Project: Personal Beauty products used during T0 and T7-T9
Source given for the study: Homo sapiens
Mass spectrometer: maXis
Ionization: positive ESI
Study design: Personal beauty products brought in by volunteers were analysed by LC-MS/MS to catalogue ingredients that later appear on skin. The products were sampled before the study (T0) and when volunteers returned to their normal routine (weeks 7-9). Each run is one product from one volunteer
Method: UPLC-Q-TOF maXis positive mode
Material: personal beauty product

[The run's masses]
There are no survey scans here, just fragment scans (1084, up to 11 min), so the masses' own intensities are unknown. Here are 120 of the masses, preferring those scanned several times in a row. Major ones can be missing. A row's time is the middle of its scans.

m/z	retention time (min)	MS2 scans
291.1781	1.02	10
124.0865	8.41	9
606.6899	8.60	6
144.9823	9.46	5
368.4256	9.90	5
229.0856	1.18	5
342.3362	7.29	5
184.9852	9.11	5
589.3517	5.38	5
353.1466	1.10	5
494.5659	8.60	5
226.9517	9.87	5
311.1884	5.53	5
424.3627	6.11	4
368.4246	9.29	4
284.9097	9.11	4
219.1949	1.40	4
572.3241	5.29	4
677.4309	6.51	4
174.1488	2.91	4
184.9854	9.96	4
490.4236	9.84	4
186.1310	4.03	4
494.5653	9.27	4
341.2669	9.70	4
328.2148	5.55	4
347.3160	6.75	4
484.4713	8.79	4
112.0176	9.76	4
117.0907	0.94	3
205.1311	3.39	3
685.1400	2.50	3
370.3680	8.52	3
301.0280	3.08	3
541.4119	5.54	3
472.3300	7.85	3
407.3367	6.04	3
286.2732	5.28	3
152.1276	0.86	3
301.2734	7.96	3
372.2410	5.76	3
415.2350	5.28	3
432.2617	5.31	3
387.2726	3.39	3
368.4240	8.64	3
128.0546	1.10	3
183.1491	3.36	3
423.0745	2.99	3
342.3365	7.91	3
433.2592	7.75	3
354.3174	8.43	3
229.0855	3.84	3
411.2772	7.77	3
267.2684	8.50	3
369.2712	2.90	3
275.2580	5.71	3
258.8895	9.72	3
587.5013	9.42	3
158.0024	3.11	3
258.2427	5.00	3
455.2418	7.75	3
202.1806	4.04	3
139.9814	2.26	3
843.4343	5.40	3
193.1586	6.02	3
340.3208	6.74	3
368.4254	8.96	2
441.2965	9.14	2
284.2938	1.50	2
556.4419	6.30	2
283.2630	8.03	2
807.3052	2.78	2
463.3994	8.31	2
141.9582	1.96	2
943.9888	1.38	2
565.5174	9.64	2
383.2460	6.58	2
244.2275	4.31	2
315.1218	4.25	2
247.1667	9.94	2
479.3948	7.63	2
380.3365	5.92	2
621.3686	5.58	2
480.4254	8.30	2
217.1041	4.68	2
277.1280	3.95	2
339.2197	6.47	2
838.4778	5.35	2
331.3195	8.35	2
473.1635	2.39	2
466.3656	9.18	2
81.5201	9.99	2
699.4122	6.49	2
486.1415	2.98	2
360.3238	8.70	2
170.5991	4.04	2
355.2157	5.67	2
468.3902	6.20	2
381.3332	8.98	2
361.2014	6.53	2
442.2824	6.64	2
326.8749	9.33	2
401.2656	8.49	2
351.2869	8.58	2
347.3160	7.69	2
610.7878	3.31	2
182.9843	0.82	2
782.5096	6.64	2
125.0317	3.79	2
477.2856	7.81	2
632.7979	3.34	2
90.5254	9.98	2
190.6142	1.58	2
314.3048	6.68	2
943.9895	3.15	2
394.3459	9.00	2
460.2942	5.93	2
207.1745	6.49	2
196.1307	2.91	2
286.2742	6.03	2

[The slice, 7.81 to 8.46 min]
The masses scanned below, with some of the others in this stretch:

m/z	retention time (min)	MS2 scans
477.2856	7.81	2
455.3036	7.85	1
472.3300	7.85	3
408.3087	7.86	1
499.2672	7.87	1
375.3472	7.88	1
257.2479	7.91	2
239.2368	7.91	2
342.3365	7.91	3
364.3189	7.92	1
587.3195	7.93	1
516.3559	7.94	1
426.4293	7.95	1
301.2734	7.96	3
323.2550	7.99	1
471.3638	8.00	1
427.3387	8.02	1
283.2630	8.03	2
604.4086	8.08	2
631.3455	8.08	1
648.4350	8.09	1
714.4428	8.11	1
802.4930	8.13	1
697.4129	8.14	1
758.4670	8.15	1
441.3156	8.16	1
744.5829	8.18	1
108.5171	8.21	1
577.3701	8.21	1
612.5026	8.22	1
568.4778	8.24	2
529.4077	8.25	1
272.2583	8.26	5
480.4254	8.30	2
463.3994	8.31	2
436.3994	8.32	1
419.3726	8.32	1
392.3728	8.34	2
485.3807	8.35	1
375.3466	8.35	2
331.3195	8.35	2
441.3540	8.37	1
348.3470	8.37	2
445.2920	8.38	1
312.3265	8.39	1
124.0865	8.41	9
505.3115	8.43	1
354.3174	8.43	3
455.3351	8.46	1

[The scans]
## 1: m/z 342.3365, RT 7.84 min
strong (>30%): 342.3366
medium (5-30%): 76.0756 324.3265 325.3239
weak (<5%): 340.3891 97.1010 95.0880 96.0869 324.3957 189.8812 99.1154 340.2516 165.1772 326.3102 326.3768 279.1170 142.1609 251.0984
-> Ion C21H44NO2+, likely [M+H]+ of C21H43NO2; structure open.
Peaks:
76.0756 = C3H10NO+
97.1010 = C7H13+
99.1154 = C7H15+
324.3265 = C21H42NO+
342.3366 = C21H44NO2+ (precursor)
Possible structures for C21H43NO2 [M+H]+ (probability):
N-(2-hydroxypropyl)octadecanamide, CCCCCCCCCCCCCCCCCC(=O)NCC(C)O (0.20)
not listed (0.80)

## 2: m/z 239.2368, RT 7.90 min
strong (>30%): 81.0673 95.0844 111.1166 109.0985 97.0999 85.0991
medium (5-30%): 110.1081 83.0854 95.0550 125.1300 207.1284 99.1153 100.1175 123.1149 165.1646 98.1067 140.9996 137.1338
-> Composition C16H31O+; not identified further. This scan alone may not settle the call. Much of the strong signal is not assigned to this ion.

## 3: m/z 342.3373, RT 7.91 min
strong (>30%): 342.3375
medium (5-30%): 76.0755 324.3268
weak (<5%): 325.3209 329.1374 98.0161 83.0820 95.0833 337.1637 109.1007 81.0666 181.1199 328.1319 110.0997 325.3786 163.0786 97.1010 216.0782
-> Ion C21H44NO2+, likely [M+H]+ of C21H43NO2; structure open. This scan alone may not settle the call.
Peaks:
76.0755 = C3H10NO+
109.1007 = C8H13+
324.3268 = C21H42NO+
342.3375 = C21H44NO2+ (precursor)
Possible structures for C21H43NO2 [M+H]+ (probability):
N-(2-hydroxypropyl)octadecanamide, CCCCCCCCCCCCCCCCCC(=O)NCC(C)O (0.10)
not listed (0.90)

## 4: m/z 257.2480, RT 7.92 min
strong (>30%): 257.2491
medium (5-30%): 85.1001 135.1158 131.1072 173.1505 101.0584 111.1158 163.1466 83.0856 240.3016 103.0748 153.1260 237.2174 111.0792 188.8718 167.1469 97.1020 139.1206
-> Composition C16H33O2+; not identified further.

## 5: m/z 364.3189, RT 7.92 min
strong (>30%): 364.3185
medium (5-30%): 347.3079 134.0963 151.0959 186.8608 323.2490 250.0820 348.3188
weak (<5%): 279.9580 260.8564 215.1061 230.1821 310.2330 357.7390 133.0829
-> Elutes with scan 1, and the two masses fit one molecule, C21H43NO2, as [M+H]+ there and [M+Na]+ here. The ion is then C21H43NNaO2+.

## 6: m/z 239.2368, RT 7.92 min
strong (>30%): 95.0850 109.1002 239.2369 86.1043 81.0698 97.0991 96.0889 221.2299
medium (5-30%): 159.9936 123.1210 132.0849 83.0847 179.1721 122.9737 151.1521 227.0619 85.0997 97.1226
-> Composition C16H31O+; not identified further. May be an in-source fragment. Much of the strong signal is not assigned to this ion.

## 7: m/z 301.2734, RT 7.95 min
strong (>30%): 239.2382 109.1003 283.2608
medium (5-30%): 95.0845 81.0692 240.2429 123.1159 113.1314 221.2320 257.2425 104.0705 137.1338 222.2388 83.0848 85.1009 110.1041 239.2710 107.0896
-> Tentatively 2-Hydroxyethyl palmitate, CCCCCCCCCCCCCCCC(=O)OCCO or a related isomer (C18H36O3, [M+H]+).
Peaks:
81.0692 = C6H9+
83.0848 = C6H11+
85.1009 = C6H13+
95.0845 = C7H11+
109.1003 = C8H13+
113.1314 = C8H17+
123.1159 = C9H15+
239.2382 = C16H31O+
239.2710 = C17H35+
283.2608 = C18H35O2+

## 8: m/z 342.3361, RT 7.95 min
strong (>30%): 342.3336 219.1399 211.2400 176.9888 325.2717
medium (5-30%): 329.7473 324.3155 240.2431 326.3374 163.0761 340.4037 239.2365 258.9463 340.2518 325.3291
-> Composition C21H44NO2+; not identified further. This scan alone may not settle the call.

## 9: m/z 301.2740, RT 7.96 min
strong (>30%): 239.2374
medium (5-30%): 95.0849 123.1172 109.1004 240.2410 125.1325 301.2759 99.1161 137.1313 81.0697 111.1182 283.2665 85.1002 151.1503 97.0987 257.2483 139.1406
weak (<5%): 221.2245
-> Ion C18H37O3+, likely [M+H]+ of C18H36O3; structure open.
Peaks:
81.0697 = C6H9+
85.1002 = C6H13+
95.0849 = C7H11+
99.1161 = C7H15+
109.1004 = C8H13+
123.1172 = C9H15+
125.1325 = C9H17+
137.1313 = C10H17+
221.2245 = C16H29+
239.2374 = C16H31O+
257.2483 = C16H33O2+
301.2759 = C18H37O3+ (precursor)
Possible structures for C18H36O3 [M+H]+ (probability):
2-Hydroxyethyl palmitate, CCCCCCCCCCCCCCCC(=O)OCCO (0.42)
not listed (0.58)

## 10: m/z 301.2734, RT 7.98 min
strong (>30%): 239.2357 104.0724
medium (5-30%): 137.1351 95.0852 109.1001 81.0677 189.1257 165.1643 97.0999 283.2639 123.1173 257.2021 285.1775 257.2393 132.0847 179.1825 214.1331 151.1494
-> Ion C18H37O3+, likely [M+H]+ of C18H36O3; structure open.
Peaks:
95.0852 = C7H11+
97.0999 = C7H13+
109.1001 = C8H13+
123.1173 = C9H15+
151.1494 = C11H19+
165.1643 = C12H21+
239.2357 = C16H31O+
283.2639 = C18H35O2+

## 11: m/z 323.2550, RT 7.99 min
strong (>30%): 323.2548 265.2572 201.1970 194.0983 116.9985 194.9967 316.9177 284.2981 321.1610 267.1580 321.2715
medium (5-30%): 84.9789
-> Appears at about the same time as scan 7, and the two masses fit one molecule, C18H36O3, as [M+H]+ there and [M+Na]+ here. So this ion is probably C18H36NaO3+.

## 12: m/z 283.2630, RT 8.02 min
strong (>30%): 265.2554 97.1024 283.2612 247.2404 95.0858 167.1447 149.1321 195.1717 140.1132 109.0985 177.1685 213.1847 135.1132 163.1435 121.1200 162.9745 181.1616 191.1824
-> Composition C18H35O2+; not identified further. Much of the strong signal is not assigned to this ion.

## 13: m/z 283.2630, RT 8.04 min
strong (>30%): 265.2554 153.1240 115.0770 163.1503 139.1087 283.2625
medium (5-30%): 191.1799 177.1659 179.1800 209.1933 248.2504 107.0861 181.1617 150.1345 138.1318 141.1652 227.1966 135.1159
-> Composition C18H35O2+; not identified further. Much of the strong signal is not assigned to this ion.

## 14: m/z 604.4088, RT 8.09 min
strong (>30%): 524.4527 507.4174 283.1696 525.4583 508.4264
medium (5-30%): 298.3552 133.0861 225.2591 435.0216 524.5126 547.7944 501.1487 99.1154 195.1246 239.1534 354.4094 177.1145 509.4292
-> Precursor loses SO3 to 524.4527. Small ions: 99.1154 C7H15+.

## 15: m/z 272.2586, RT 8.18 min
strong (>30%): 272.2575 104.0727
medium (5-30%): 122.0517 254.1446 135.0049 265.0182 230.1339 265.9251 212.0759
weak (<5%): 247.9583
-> Tentative composition C16H34NO2+.

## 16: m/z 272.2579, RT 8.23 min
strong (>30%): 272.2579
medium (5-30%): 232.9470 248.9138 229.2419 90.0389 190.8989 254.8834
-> Tentative composition C16H34NO2+. This scan alone may not settle the call.

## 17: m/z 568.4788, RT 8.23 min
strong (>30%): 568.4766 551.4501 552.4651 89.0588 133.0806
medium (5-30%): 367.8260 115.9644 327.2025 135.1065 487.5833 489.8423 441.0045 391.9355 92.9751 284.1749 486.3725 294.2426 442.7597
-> Tentative composition C30H66NO8+. Much of the strong signal is not assigned to this ion.

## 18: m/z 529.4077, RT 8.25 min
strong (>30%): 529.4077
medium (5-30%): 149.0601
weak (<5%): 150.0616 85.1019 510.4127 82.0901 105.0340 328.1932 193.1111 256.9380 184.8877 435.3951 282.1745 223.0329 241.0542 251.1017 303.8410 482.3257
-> Composition C28H58NaO7+; not identified further. Another ion of the same compound would help confirm this.

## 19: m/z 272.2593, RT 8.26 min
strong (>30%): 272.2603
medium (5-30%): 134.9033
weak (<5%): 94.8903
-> Tentative composition C16H34NO2+. This scan alone may not settle the call.

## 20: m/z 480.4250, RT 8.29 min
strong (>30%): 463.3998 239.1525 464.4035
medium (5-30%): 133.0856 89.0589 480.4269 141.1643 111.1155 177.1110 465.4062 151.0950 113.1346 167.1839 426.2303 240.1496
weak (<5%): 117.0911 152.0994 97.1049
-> Ion C26H58NO6+, likely [M+NH4]+ of C26H54O6; structure open.
Peaks:
111.1155 = C8H15+
117.0911 = C6H13O2+
141.1643 = C10H21+
151.0950 = C6H15O4+
463.3998 = C26H55O6+
480.4269 = C26H58NO6+ (precursor)
Possible structures for C26H54O6 [M+NH4]+ (probability):
2-[2-[2-[2-(2-hexadecoxyethoxy)ethoxy]ethoxy]ethoxy]ethanol, CCCCCCCCCCCCCCCCOCCOCCOCCOCCOCCO (0.46)
not listed (0.54)

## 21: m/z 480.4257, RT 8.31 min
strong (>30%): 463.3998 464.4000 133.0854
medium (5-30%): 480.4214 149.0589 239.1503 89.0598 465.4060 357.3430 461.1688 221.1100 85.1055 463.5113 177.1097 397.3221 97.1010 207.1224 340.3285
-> Tentative composition C26H58NO6+. Another ion of the same compound would help confirm this.
Peaks:
97.1010 = C7H13+
207.1224 = C9H19O5+
239.1503 = C10H23O6+
463.3998 = C26H55O6+
480.4214 = C26H58NO6+ (precursor)

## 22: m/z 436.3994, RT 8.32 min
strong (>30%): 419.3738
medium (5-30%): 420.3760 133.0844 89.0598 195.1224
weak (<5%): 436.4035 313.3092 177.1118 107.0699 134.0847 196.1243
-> Tentatively 2-[2-[2-(2-hexadecoxyethoxy)ethoxy]ethoxy]ethanol, CCCCCCCCCCCCCCCCOCCOCCOCCOCCO or a related isomer (C24H50O5, [M+NH4]+).
Peaks:
195.1224 = C8H19O5+
419.3738 = C24H51O5+
436.4035 = C24H54NO5+ (precursor)

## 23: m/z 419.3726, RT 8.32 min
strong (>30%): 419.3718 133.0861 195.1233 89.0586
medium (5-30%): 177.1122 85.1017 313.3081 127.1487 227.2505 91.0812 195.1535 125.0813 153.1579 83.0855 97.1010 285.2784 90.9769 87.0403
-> Appears at about the same time as scan 22, and together they fit one molecule, C24H50O5, as [M+NH4]+ there and [M+H]+ here. So this ion is probably C24H51O5+.
Peaks:
83.0855 = C6H11+
85.1017 = C6H13+
97.1010 = C7H13+
127.1487 = C9H19+
195.1233 = C8H19O5+
285.2784 = C18H37O2+
313.3081 = C20H41O2+
419.3718 = C24H51O5+ (precursor)
Possible structures for C24H50O5 [M+H]+ (probability):
2-[2-[2-(2-hexadecoxyethoxy)ethoxy]ethoxy]ethanol, CCCCCCCCCCCCCCCCOCCOCCOCCOCCO (0.28)
1-[2-[2-[2-(2-hexoxyethoxy)ethoxy]ethoxy]ethoxy]decane, CCCCCCCCCCOCCOCCOCCOCCOCCCCCC (0.04)
1-[2-[2-[2-(2-octoxyethoxy)ethoxy]ethoxy]ethoxy]octane, CCCCCCCCOCCOCCOCCOCCOCCCCCCCC (0.03)
1-[2-[2-(2-hydroxyethoxy)ethoxy]ethoxy]octadecan-2-ol, CCCCCCCCCCCCCCCCC(O)COCCOCCOCCO (0.03)
not listed (0.62)

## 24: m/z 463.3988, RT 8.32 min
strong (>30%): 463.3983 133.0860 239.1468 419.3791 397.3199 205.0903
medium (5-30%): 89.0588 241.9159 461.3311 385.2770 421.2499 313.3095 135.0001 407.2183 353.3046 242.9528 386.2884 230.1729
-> Elutes with scan 20, and the two masses fit one molecule, C26H54O6, as [M+NH4]+ there and [M+H]+ here. The ion is then C26H55O6+.

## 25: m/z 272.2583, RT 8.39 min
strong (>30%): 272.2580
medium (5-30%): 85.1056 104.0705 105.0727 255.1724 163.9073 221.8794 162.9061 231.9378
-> Tentative composition C16H34NO2+.

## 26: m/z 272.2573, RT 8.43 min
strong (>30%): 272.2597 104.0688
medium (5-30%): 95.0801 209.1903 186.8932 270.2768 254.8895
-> Tentative composition C16H34NO2+.

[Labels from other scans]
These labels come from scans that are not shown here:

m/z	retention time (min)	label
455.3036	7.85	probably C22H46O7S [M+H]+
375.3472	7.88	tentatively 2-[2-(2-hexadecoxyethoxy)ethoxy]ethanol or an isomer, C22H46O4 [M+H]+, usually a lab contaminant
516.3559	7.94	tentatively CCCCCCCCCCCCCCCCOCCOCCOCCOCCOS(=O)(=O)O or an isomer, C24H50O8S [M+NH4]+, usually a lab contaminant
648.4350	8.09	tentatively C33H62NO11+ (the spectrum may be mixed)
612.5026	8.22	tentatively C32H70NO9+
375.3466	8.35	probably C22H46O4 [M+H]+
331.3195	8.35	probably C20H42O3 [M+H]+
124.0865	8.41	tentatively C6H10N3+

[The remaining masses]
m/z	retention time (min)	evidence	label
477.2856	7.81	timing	probably [M+Na]+ of the molecule that gives 455.3036 (C22H46O7S)
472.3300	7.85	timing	probably [M+NH4]+ of the molecule that gives 455.3036 (C22H46O7S)
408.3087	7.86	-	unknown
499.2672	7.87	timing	probably [M+2Na-H]+ of the molecule that gives 455.3036 (C22H46O7S)
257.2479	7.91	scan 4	probably C16H33O2+
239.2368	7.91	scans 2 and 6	probably C16H31O+ (the spectrum may be mixed)
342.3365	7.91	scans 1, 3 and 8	probably C21H43NO2 [M+H]+
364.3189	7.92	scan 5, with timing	probably [M+Na]+ of the molecule that gives 342.3365 (C21H43NO2)
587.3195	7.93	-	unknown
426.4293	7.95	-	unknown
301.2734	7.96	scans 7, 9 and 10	tentatively 2-Hydroxyethyl palmitate or an isomer, C18H36O3 [M+H]+
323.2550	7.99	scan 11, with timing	probably [M+Na]+ of the molecule that gives 301.2734 (tentatively 2-Hydroxyethyl palmitate or an isomer)
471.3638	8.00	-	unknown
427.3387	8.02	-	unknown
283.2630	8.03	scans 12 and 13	probably C18H35O2+ (the spectrum may be mixed)
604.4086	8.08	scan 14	unknown
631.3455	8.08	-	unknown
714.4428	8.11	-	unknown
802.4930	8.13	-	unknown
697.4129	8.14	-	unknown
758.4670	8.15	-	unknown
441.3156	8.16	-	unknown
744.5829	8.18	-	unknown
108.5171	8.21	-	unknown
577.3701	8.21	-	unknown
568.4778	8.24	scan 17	tentatively C30H66NO8+ (the spectrum may be mixed)
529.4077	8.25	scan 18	probably C28H58NaO7+
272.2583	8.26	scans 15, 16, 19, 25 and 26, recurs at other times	tentatively C16H34NO2+ (perhaps background, or a peak's tail)
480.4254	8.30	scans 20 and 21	probably C26H54O6 [M+NH4]+
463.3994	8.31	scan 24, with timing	probably [M+H]+ of the molecule that gives 480.4254 (C26H54O6)
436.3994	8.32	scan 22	tentatively 2-[2-[2-(2-hexadecoxyethoxy)ethoxy]ethoxy]ethanol or an isomer, C24H50O5 [M+NH4]+, usually a lab contaminant
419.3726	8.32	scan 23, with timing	probably [M+H]+ of the molecule that gives 436.3994 (C24H50O5), usually a lab contaminant
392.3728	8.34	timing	probably [M+NH4]+ of the molecule that gives 375.3466 (C22H46O4)
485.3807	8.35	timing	probably [M+Na]+ of the molecule that gives 480.4254 (C26H54O6)
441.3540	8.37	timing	probably [M+Na]+ of the molecule that gives 436.3994 (C24H50O5), usually a lab contaminant
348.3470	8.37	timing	probably [M+NH4]+ of the molecule that gives 331.3195 (C20H42O3)
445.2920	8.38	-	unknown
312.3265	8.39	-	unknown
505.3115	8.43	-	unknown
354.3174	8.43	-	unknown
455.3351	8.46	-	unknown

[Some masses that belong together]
- At 7.85 min, 4 masses probably come from one molecule, C22H46O7S: 455.3036 [M+H]+, 477.2856 [M+Na]+, 472.3300 [M+NH4]+ and 499.2672 [M+2Na-H]+.
- At 7.91 min, 2 masses probably come from one molecule, C21H43NO2: 342.3365 [M+H]+ and 364.3189 [M+Na]+.
- At 7.96 min, 2 masses probably come from one molecule, tentatively 2-Hydroxyethyl palmitate or an isomer (C18H36O3): 301.2734 [M+H]+ and 323.2550 [M+Na]+.
- At 8.30 min, 3 masses probably come from one molecule, C26H54O6: 480.4254 [M+NH4]+, 463.3994 [M+H]+ and 485.3807 [M+Na]+.
- At 8.32 min, 3 masses probably come from one molecule, tentatively 2-[2-[2-(2-hexadecoxyethoxy)ethoxy]ethoxy]ethanol or an isomer (C24H50O5), usually a lab contaminant: 436.3994 [M+NH4]+, 419.3726 [M+H]+ and 441.3540 [M+Na]+.
- At 8.35 min, 2 masses probably come from one molecule, C22H46O4: 375.3466 [M+H]+ and 392.3728 [M+NH4]+.
- At 8.35 min, 2 masses probably come from one molecule, C20H42O3: 331.3195 [M+H]+ and 348.3470 [M+NH4]+.